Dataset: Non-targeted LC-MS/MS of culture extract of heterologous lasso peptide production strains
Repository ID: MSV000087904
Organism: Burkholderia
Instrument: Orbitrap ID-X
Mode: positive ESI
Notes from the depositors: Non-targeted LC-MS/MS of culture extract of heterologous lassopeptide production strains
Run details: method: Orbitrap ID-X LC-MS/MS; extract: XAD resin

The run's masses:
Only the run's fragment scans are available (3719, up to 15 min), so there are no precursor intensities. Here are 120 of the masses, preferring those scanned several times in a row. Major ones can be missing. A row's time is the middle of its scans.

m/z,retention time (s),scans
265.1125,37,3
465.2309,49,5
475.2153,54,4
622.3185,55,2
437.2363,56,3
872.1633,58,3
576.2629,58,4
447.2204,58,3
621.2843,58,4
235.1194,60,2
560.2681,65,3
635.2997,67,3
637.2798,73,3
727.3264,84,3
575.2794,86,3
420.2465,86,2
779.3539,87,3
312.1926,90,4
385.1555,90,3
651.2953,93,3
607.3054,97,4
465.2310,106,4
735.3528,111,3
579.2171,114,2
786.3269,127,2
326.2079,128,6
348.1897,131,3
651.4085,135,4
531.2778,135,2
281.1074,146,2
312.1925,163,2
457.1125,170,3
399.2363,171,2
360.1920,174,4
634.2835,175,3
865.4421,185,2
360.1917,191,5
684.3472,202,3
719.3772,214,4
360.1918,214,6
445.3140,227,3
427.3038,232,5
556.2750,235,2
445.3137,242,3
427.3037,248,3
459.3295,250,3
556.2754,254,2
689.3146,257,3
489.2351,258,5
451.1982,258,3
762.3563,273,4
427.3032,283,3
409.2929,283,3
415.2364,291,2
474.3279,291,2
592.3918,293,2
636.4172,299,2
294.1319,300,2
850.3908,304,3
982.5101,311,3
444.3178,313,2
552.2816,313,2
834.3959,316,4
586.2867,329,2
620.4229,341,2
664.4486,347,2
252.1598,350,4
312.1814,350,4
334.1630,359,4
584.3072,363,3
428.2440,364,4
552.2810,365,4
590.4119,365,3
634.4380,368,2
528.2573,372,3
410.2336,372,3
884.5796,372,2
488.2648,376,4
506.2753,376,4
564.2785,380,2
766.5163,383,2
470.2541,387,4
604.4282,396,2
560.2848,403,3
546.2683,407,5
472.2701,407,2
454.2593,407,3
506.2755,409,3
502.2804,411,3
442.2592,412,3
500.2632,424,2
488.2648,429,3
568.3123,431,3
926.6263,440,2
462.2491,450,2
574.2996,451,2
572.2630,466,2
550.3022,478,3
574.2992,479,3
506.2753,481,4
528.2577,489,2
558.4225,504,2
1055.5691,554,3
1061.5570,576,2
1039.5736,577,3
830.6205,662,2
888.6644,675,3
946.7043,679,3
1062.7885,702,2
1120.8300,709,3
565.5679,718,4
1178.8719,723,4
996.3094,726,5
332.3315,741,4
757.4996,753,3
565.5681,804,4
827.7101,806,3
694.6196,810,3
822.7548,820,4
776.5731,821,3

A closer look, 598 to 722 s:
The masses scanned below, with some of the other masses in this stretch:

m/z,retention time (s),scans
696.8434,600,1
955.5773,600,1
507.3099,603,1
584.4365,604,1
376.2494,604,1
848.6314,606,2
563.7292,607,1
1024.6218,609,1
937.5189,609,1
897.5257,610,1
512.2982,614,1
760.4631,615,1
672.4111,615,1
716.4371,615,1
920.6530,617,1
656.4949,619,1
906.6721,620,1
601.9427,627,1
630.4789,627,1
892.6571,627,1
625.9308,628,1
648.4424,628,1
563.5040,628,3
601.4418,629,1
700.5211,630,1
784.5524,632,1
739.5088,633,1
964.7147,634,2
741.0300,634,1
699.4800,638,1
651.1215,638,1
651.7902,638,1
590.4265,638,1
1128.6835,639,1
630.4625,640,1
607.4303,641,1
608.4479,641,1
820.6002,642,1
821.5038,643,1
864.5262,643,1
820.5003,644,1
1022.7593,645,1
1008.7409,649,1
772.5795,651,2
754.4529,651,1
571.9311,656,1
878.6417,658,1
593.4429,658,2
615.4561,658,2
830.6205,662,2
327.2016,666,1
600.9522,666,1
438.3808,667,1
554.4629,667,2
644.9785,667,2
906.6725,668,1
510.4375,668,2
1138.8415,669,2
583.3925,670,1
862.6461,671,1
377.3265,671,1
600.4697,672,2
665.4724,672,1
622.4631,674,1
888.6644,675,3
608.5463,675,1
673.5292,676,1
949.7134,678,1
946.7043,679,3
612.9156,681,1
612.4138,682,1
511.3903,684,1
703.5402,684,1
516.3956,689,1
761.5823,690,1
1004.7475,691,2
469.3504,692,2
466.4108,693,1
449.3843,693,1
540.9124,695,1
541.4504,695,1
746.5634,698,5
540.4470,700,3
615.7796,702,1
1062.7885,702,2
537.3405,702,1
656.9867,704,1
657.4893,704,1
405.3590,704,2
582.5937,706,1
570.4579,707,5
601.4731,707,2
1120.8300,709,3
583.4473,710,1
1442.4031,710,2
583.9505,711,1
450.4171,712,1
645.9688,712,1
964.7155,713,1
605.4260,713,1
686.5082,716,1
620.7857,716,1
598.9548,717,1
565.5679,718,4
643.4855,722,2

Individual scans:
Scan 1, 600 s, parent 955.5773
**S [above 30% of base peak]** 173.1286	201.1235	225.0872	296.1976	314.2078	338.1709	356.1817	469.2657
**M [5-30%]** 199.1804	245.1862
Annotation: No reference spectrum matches. Formula: undetermined. Fragments with one fitting formula: 173.1286 C8H17N2O2+.

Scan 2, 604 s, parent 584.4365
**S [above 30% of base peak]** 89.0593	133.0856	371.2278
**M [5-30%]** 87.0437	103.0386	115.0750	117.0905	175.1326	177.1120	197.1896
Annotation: C29H62NO10+; most likely C29H58O10 as [M+NH4]+. No structure assigned.
Possible structures for C29H58O10 [M+NH4]+ (probability): CCCCCCCCCCCCC(=O)OCCOCCOCCOCCOCCOCCOCCOCCO (in silico) 0.11 | none of these 0.89
Peaks: 371.2278 C16H35O9+ | 197.1896 C13H25O+ | 177.1120 C8H17O4+ | 175.1326 C9H19O3+ | 117.0905 C6H13O2+ | 115.0750 C6H11O2+ | 103.0386 C4H7O3+ | 89.0593 C4H9O2+ | 87.0437 C4H7O2+

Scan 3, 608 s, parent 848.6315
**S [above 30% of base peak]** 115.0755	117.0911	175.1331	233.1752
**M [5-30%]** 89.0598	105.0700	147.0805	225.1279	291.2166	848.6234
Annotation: Best ion formula, uncertain: C42H90NO15+.
Possible structures for C42H86O15 [M+NH4]+ (probability): CC(O)COC(C)COC(C)COC(C)COC(C)COC(C)COC(C)COC(C)COC(C)COC(C)COC(C)COC(C)COC(C)COC(C)CO 0.18 | OCCCOCCCOCCCOCCCOCCCOCCCOCCCOCCCOCCCOCCCOCCCOCCCOCCCOCCCO 0.03 | none of these 0.79
Peaks: 848.6234 C42H90NO15+ precursor | 291.2166 C15H31O5+ | 233.1752 C12H25O4+ | 225.1279 C16H17O+ | 175.1331 C9H19O3+ | 147.0805 C10H11O+ | 117.0911 C6H13O2+ | 115.0755 C6H11O2+ | 105.0700 C8H9+ | 89.0598 C4H9O2+

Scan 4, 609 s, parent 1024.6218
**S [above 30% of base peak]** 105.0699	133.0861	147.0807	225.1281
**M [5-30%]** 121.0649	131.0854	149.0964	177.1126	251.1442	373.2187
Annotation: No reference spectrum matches. Formula: undetermined. Fragments with one fitting formula: 149.0964 C10H13O+, 131.0854 C10H11+, 121.0649 C8H9O+, 105.0699 C8H9+.

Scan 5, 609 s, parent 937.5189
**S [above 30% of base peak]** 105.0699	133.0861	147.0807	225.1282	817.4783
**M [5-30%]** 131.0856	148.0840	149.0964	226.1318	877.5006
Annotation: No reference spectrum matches. Formula: undetermined. Fragments with one fitting formula: 149.0964 C10H13O+, 131.0856 C10H11+, 105.0699 C8H9+.

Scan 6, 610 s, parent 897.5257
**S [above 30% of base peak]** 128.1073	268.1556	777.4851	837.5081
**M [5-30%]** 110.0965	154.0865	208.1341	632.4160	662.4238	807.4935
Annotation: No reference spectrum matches. Formula: undetermined. Fragments with one fitting formula: 154.0865 C8H12NO2+, 128.1073 C7H14NO+, 110.0965 C7H12N+.

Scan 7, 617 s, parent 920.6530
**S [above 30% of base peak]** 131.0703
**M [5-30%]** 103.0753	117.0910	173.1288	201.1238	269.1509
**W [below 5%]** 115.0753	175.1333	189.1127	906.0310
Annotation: Best ion formula, uncertain: C45H94NO17+.
Possible structures for C45H90O17 [M+NH4]+ (probability): CC(O)COC(C)COC(C)COC(C)COC(C)COC(C)COC(C)COC(C)COC(C)COC(C)COC(C)COC(C)COC(C)COC(C)COC(C)C(=O)O (in silico) 0.12 | CC(O)COC(C)COC(C)COC(C)COC(C)COC(C)COC(C)COC(C)COC(C)COC(C)COC(C)COC(C)COC(C)COC(C)COCCC(=O)O 0.05 | none of these 0.83
Peaks: 189.1127 C9H17O4+ | 175.1333 C9H19O3+ | 131.0703 C6H11O3+ | 117.0910 C6H13O2+ | 115.0753 C6H11O2+ | 103.0753 C5H11O2+

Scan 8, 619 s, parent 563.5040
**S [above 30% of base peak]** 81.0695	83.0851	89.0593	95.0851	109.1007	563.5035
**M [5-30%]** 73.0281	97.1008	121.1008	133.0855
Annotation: Best ion formula, uncertain: C36H67O4+.
Peaks: 563.5035 C36H67O4+ precursor | 121.1008 C9H13+ | 109.1007 C8H13+ | 97.1008 C7H13+ | 95.0851 C7H11+ | 83.0851 C6H11+ | 81.0695 C6H9+ | 73.0281 C3H5O2+

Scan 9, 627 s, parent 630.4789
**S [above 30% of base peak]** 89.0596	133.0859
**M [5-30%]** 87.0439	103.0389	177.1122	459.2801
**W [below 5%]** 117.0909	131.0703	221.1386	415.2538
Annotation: C31H68NO11+; most likely C31H64O11 as [M+NH4]+. No structure assigned. Class: Organooxygen compounds.
Possible structures for C31H64O11 [M+NH4]+ (probability): CCCCCCCCCCCOCCOCCOCCOCCOCCOCCOCCOCCOCCOCCO 0.13 | CCCCCCCCCC(C)OCCOCCOCCOCCOCCOCCOCCOCCOCCOCCO (in silico) 0.03 | none of these 0.84
Peaks: 459.2801 C20H43O11+ | 177.1122 C8H17O4+ | 117.0909 C6H13O2+ | 103.0389 C4H7O3+ | 89.0596 C4H9O2+ | 87.0439 C4H7O2+

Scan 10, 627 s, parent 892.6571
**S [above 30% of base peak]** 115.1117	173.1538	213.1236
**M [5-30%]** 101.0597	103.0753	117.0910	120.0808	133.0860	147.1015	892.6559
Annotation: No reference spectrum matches. Formula: undetermined. Fragments with one fitting formula: 173.1538 C10H21O2+, 147.1015 C7H15O3+, 120.0808 C8H10N+, 117.0910 C6H13O2+, 115.1117 C7H15O+, 103.0753 C5H11O2+, 101.0597 C5H9O2+.

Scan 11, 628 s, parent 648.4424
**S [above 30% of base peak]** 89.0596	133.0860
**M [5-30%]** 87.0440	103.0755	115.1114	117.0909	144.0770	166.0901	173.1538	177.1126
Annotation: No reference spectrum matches. Formula: undetermined. Fragments with one fitting formula: 173.1538 C10H21O2+, 144.0770 C5H10N3O2+, 117.0909 C6H13O2+, 103.0755 C5H11O2+, 89.0596 C4H9O2+, 87.0440 C4H7O2+.

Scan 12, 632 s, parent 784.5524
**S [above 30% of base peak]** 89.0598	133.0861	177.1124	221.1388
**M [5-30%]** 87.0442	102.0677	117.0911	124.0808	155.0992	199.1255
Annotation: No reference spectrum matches. Formula: undetermined. Fragments with one fitting formula: 117.0911 C6H13O2+, 89.0598 C4H9O2+, 87.0442 C4H7O2+.

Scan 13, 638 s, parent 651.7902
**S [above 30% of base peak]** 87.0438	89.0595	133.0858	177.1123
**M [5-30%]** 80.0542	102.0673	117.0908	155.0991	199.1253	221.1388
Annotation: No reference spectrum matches. Formula: undetermined. Fragments with one fitting formula: 117.0908 C6H13O2+, 89.0595 C4H9O2+, 87.0438 C4H7O2+.

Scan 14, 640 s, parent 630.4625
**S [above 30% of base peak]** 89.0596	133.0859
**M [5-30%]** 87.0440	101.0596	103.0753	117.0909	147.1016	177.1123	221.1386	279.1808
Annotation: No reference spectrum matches. Formula: undetermined. Fragments with one fitting formula: 147.1016 C7H15O3+, 117.0909 C6H13O2+, 103.0753 C5H11O2+, 101.0596 C5H9O2+, 89.0596 C4H9O2+, 87.0440 C4H7O2+.

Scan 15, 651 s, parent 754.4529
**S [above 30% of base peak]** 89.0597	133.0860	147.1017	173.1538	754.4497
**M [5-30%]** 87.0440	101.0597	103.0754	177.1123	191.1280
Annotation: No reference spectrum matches. Tentative formulas, best first: C43H64NO10+, score 0.34; C36H69NO13P+, score 0.14. Fragments with one fitting formula: 173.1538 C10H21O2+, 147.1017 C7H15O3+, 103.0754 C5H11O2+, 101.0597 C5H9O2+, 89.0597 C4H9O2+, 87.0440 C4H7O2+.

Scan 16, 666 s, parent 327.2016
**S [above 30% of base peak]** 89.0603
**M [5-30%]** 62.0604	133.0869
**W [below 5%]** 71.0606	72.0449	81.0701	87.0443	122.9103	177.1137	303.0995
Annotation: Best structure, with high confidence: heptaethylene glycol, OCCOCCOCCOCCOCCOCCOCCO (C14H30O8, [M+H]+). Class: Organooxygen compounds. A better scan would help confirm this.
Possible structures for C14H30O8 [M+H]+ (probability): heptaethylene glycol, OCCOCCOCCOCCOCCOCCOCCO 0.92 | none of these 0.08
Peaks: 89.0603 C4H9O2+ (piece *CCOCCO)

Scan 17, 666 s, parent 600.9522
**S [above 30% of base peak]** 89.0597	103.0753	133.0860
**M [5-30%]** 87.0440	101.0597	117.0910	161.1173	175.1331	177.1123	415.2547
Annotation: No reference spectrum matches. Formula: undetermined. Fragments with one fitting formula: 161.1173 C8H17O3+, 117.0910 C6H13O2+, 103.0753 C5H11O2+, 101.0597 C5H9O2+, 89.0597 C4H9O2+, 87.0440 C4H7O2+.

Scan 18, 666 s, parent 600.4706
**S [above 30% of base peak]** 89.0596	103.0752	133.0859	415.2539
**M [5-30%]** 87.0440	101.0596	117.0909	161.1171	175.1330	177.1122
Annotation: Likely Polidocanol, CCCCCCCCCCCCOCCOCCOCCOCCOCCOCCOCCOCCOCCO or a close isomer (C30H62O10, [M+NH4]+). Class: Organooxygen compounds.
Peaks: 415.2539 C18H39O10+ | 177.1122 C8H17O4+ | 175.1330 C9H19O3+ | 161.1171 C8H17O3+ | 117.0909 C6H13O2+ | 103.0752 C5H11O2+ | 101.0596 C5H9O2+ | 89.0596 C4H9O2+ | 87.0440 C4H7O2+

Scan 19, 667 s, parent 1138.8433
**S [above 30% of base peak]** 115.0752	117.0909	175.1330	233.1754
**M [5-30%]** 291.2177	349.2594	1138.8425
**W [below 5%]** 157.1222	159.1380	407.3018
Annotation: [M+NH4]+ of C57H116O20; best candidate, uncertain: CC(O)COC(C)COC(C)COC(C)COC(C)COC(C)COC(C)COC(C)COC(C)COC(C)COC(C)COC(C)COC(C)COC(C)COC(C)COC(C)COC(C)COC(C)COC(C)CO.
Possible structures for C57H116O20 [M+NH4]+ (probability): CC(O)COC(C)COC(C)COC(C)COC(C)COC(C)COC(C)COC(C)COC(C)COC(C)COC(C)COC(C)COC(C)COC(C)COC(C)COC(C)COC(C)COC(C)COC(C)CO 0.68 | none of these 0.32
Peaks: 1138.8425 C57H120NO20+ precursor | 349.2594 C18H37O6+ | 291.2177 C15H31O5+ | 233.1754 C12H25O4+ | 175.1330 C9H19O3+ | 157.1222 C9H17O2+ | 117.0909 C6H13O2+ | 115.0752 C6H11O2+

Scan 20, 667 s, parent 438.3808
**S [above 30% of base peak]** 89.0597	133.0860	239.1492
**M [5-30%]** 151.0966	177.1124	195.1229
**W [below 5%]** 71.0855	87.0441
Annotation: C23H52NO6+; most likely C23H48O6 as [M+NH4]+. No structure assigned. Class: Organooxygen compounds.
Possible structures for C23H48O6 [M+NH4]+ (probability): 2-[2-[2-[2-(2-tridecoxyethoxy)ethoxy]ethoxy]ethoxy]ethanol, CCCCCCCCCCCCCOCCOCCOCCOCCOCCO 0.20 | CCCCCCCCCCCC(C)OCCOCCOCCOCCOCCO (in silico) 0.11 | none of these 0.69
Peaks: 239.1492 C10H23O6+ | 195.1229 C8H19O5+ | 151.0966 C6H15O4+

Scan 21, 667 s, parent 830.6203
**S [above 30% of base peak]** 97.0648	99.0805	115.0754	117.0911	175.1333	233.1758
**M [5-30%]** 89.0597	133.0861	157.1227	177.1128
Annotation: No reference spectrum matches. Formula: undetermined. Fragments with one fitting formula: 157.1227 C9H17O2+, 117.0911 C6H13O2+, 115.0754 C6H11O2+, 99.0805 C6H11O+, 97.0648 C6H9O+, 89.0597 C4H9O2+.

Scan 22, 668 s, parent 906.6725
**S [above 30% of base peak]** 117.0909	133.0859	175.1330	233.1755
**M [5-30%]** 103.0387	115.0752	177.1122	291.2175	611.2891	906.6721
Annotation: [M+NH4]+ of C45H92O16; a weak lead is CC(O)COC(C)COC(C)COC(C)COC(C)COC(C)COC(C)COC(C)COC(C)COC(C)COC(C)COC(C)COC(C)COC(C)COC(C)CO or something close to it. Class: Organooxygen compounds.
Possible structures for C45H92O16 [M+NH4]+ (probability): CC(O)COC(C)COC(C)COC(C)COC(C)COC(C)COC(C)COC(C)COC(C)COC(C)COC(C)COC(C)COC(C)COC(C)COC(C)CO 0.37 | none of these 0.63
Peaks: 906.6721 C45H96NO16+ precursor | 291.2175 C15H31O5+ | 233.1755 C12H25O4+ | 177.1122 C8H17O4+ | 175.1330 C9H19O3+ | 117.0909 C6H13O2+ | 115.0752 C6H11O2+ | 103.0387 C4H7O3+

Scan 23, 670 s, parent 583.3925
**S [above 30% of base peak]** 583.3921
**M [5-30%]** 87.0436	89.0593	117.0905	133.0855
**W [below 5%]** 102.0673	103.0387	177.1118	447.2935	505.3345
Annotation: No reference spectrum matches. Formula: undetermined. Fragments with one fitting formula: 103.0387 C4H7O3+, 89.0593 C4H9O2+, 87.0436 C4H7O2+.

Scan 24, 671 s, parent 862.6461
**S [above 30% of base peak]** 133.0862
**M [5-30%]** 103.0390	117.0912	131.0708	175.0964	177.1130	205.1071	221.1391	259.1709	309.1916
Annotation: [M+NH4]+ of C43H88O15; a weak lead is CCCCCCCCCCCCCCCOCCOCCOCCOCCOCCOCCOCCOCCOCCOCCOCCOCCOCCOCCO or something close to it. Class: Organooxygen compounds.
Peaks: 309.1916 C14H29O7+ | 221.1391 C10H21O5+ | 205.1071 C9H17O5+ | 177.1130 C8H17O4+ | 175.0964 C8H15O4+ | 131.0708 C6H11O3+ | 117.0912 C6H13O2+ | 103.0390 C4H7O3+

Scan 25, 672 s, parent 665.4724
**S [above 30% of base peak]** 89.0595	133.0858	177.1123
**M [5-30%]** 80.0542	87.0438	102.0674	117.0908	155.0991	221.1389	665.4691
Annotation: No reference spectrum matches. Formula: undetermined. Fragments with one fitting formula: 117.0908 C6H13O2+, 89.0595 C4H9O2+, 87.0438 C4H7O2+.

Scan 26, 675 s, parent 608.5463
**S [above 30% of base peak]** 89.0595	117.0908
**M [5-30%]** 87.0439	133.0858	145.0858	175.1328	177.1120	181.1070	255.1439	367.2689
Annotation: C34H74NO7+; most likely C34H70O7 as [M+NH4]+. No structure assigned.
Peaks: 367.2689 C18H39O7+ | 255.1439 C10H23O7+ | 181.1070 C7H17O5+ | 175.1328 C9H19O3+ | 145.0858 C7H13O3+ | 117.0908 C6H13O2+ | 87.0439 C4H7O2+

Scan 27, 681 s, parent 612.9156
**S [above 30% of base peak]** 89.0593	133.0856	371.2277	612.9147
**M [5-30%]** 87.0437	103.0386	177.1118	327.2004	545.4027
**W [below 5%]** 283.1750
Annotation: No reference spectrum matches. Formula: undetermined. Fragments with one fitting formula: 103.0386 C4H7O3+, 89.0593 C4H9O2+, 87.0437 C4H7O2+.

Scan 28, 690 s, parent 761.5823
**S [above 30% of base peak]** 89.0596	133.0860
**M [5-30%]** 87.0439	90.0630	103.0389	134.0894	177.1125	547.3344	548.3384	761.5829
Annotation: C38H82NO13+; most likely C38H78O13 as [M+NH4]+. No structure assigned. Class: Organooxygen compounds. The selected precursor is its M+1 isotope peak.

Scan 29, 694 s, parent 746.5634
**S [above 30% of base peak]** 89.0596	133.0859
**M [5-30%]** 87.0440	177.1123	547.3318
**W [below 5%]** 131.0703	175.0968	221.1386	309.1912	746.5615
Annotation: Best ion formula, uncertain: C37H80NO13+. Class: Organooxygen compounds.
Possible structures for C37H76O13 [M+NH4]+ (probability): CCCCCCCCCCCCCOCCOCCOCCOCCOCCOCCOCCOCCOCCOCCOCCOCCO 0.16 | CCCCCCCCCCCC(C)OCCOCCOCCOCCOCCOCCOCCOCCOCCOCCOCCOCCO (in silico) 0.06 | none of these 0.78
Peaks: 746.5615 C37H80NO13+ precursor | 547.3318 C24H51O13+ | 177.1123 C8H17O4+ | 89.0596 C4H9O2+ | 87.0440 C4H7O2+

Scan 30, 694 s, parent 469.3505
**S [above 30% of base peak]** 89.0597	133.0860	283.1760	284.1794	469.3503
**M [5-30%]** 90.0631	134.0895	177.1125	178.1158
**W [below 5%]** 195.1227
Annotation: Best ion formula, uncertain: C25H50NaO6+.
Peaks: 469.3503 C25H50NaO6+ precursor | 195.1227 C8H19O5+

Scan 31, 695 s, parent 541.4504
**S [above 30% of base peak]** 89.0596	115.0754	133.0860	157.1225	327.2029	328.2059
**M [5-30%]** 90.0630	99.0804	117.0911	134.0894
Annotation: Best ion formula, uncertain: C28H62NO8+. The selected precursor is its M+1 isotope peak.

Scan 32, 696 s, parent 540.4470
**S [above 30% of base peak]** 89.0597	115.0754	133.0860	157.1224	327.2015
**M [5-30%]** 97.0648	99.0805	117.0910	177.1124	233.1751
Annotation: Best ion formula, uncertain: C28H62NO8+. A better scan would help confirm this.
Possible structures for C28H58O8 [M+NH4]+ (probability): CCCCCCCCCCCCCCOCCOCCOCCOCCOCCOCCOCCO 0.31 | none of these 0.69
Peaks: 327.2015 C14H31O8+ | 233.1751 C12H25O4+ | 157.1224 C9H17O2+ | 117.0910 C6H13O2+ | 115.0754 C6H11O2+ | 99.0805 C6H11O+ | 97.0648 C6H9O+

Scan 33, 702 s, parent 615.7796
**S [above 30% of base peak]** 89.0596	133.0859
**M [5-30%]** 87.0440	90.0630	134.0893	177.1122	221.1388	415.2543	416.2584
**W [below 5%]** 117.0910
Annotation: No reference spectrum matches. Formula: undetermined. Fragments with one fitting formula: 89.0596 C4H9O2+, 87.0440 C4H7O2+.

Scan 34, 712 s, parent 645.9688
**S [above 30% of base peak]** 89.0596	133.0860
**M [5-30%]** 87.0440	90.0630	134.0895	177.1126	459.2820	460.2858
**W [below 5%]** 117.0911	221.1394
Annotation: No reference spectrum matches. Formula: undetermined. Fragments with one fitting formula: 89.0596 C4H9O2+, 87.0440 C4H7O2+.

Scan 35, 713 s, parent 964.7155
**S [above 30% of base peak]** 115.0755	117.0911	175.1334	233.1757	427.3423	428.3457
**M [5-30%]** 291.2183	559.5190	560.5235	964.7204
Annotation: Best ion formula, uncertain: C48H102NO17+.
Peaks: 964.7204 C48H102NO17+ precursor | 560.5235 C33H70NO5+ | 428.3457 C32H44+• | 427.3423 C25H47O5+ | 233.1757 C12H25O4+ | 175.1334 C9H19O3+ | 117.0911 C6H13O2+ | 115.0755 C6H11O2+

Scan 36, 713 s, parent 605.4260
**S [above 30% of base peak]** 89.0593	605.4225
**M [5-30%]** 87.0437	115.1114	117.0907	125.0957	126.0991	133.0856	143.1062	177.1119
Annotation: Likely Polidocanol, CCCCCCCCCCCCOCCOCCOCCOCCOCCOCCOCCOCCOCCO or a close isomer (C30H62O10, [M+Na]+). Class: Organooxygen compounds. Another ion of the same compound would help confirm this.
Peaks: 605.4225 C30H62NaO10+ precursor | 177.1119 C8H17O4+ | 143.1062 C8H15O2+ | 125.0957 C8H13O+ | 117.0907 C6H13O2+ | 115.1114 C7H15O+ | 89.0593 C4H9O2+ | 87.0437 C4H7O2+

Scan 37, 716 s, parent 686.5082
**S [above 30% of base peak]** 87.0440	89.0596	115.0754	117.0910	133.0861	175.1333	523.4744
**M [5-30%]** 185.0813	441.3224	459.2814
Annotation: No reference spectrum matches. Formula: undetermined. Fragments with one fitting formula: 117.0910 C6H13O2+, 115.0754 C6H11O2+, 89.0596 C4H9O2+, 87.0440 C4H7O2+.

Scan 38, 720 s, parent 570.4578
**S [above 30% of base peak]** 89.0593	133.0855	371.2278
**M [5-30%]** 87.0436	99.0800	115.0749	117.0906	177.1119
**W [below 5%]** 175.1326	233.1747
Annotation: Best ion formula, uncertain: C29H64NO9+.
Peaks: 371.2278 C16H35O9+ | 233.1747 C12H25O4+ | 177.1119 C8H17O4+ | 175.1326 C9H19O3+ | 117.0906 C6H13O2+ | 115.0749 C6H11O2+ | 99.0800 C6H11O+ | 89.0593 C4H9O2+ | 87.0436 C4H7O2+

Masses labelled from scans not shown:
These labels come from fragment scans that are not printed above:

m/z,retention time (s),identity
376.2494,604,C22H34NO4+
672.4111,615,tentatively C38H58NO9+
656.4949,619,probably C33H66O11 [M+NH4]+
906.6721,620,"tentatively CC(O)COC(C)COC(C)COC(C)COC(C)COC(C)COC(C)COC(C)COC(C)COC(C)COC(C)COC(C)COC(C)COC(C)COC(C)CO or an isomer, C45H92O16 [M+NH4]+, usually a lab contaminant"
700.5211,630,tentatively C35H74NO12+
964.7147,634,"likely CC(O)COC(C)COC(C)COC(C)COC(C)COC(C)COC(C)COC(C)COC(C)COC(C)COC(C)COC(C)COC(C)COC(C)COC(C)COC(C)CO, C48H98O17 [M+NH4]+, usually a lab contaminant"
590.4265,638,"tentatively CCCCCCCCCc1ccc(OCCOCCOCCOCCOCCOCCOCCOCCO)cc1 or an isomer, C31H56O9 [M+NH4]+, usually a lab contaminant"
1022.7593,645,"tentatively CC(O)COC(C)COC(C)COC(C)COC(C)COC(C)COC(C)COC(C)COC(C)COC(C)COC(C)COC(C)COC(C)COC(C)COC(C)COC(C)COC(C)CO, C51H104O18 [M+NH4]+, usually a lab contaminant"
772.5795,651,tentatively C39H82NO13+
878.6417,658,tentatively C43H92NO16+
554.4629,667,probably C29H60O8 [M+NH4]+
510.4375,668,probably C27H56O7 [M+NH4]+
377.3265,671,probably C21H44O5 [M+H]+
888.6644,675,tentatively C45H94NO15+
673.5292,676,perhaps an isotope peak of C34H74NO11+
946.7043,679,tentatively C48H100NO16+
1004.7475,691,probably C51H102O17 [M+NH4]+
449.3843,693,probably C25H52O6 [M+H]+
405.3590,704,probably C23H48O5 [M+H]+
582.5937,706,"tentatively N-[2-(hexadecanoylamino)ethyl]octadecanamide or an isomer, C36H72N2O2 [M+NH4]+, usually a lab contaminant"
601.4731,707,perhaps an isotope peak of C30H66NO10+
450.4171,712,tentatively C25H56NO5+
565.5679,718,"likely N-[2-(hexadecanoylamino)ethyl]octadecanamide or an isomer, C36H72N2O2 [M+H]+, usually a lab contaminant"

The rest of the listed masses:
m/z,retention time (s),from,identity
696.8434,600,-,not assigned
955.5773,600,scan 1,not assigned
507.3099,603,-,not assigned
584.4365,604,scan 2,probably C29H58O10 [M+NH4]+
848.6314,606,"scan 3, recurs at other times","tentatively C42H90NO15+ (perhaps background, or a peak's tail)"
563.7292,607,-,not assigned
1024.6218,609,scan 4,not assigned
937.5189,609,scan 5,not assigned
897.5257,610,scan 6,not assigned
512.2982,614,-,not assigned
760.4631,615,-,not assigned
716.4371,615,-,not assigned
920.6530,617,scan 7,tentatively C45H94NO17+
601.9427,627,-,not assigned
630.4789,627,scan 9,probably C31H64O11 [M+NH4]+
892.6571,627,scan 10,not assigned
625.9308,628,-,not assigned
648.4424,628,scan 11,not assigned
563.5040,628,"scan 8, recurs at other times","tentatively C36H67O4+ (perhaps background, or a peak's tail)"
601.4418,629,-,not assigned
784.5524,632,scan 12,not assigned
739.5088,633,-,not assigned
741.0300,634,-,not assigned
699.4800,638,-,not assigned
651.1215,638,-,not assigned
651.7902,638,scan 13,not assigned
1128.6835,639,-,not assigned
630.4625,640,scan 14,not assigned
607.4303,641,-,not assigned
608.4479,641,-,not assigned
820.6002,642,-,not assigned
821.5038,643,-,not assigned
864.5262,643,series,"likely an ethoxylated polymer, one of a series with steps of C2H4O"
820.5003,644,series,"likely an ethoxylated polymer, one of a series with steps of C2H4O"
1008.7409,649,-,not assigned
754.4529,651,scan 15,not assigned
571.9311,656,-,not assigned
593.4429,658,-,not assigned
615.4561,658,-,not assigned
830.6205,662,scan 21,not assigned
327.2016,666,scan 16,"likely heptaethylene glycol, C14H30O8 [M+H]+, usually a lab contaminant"
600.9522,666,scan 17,not assigned
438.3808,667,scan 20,probably C23H48O6 [M+NH4]+
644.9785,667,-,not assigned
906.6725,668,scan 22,"tentatively CC(O)COC(C)COC(C)COC(C)COC(C)COC(C)COC(C)COC(C)COC(C)COC(C)COC(C)COC(C)COC(C)COC(C)COC(C)CO or an isomer, C45H92O16 [M+NH4]+, usually a lab contaminant"
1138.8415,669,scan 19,"tentatively CC(O)COC(C)COC(C)COC(C)COC(C)COC(C)COC(C)COC(C)COC(C)COC(C)COC(C)COC(C)COC(C)COC(C)COC(C)COC(C)COC(C)COC(C)COC(C)CO, C57H116O20 [M+NH4]+, usually a lab contaminant"
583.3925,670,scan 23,not assigned
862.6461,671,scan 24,"tentatively CCCCCCCCCCCCCCCOCCOCCOCCOCCOCCOCCOCCOCCOCCOCCOCCOCCOCCOCCO or an isomer, C43H88O15 [M+NH4]+, usually a lab contaminant"
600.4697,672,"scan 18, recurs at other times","likely Polidocanol or an isomer, C30H62O10 [M+NH4]+, usually a lab contaminant (perhaps background, or a peak's tail)"
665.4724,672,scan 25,not assigned
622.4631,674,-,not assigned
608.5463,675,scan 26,probably C34H70O7 [M+NH4]+
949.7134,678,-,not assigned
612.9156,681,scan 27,not assigned
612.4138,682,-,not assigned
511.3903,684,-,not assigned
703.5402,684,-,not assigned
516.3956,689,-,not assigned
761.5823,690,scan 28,perhaps an isotope peak of C38H82NO13+
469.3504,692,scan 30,tentatively C25H50NaO6+
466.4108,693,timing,probably [M+NH4]+ of the molecule that gives 449.3843 (C25H52O6)
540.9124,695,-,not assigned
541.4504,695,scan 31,perhaps an isotope peak of C28H62NO8+
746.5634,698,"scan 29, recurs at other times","tentatively C37H80NO13+ (perhaps background, or a peak's tail)"
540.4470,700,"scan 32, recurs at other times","tentatively C28H62NO8+ (perhaps background, or a peak's tail)"
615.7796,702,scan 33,not assigned
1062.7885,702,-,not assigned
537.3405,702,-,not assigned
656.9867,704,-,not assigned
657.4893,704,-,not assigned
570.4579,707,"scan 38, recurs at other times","tentatively C29H64NO9+ (perhaps background, or a peak's tail)"
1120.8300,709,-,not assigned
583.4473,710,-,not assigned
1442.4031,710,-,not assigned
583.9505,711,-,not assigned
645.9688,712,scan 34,not assigned
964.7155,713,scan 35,tentatively C48H102NO17+
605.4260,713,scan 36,"likely Polidocanol or an isomer, C30H62O10 [M+Na]+, usually a lab contaminant"
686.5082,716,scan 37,not assigned
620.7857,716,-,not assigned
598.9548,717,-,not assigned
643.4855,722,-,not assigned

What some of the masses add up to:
- At 693 s, 2 masses probably come from one molecule, C25H52O6: 449.3843 [M+H]+ and 466.4108 [M+NH4]+.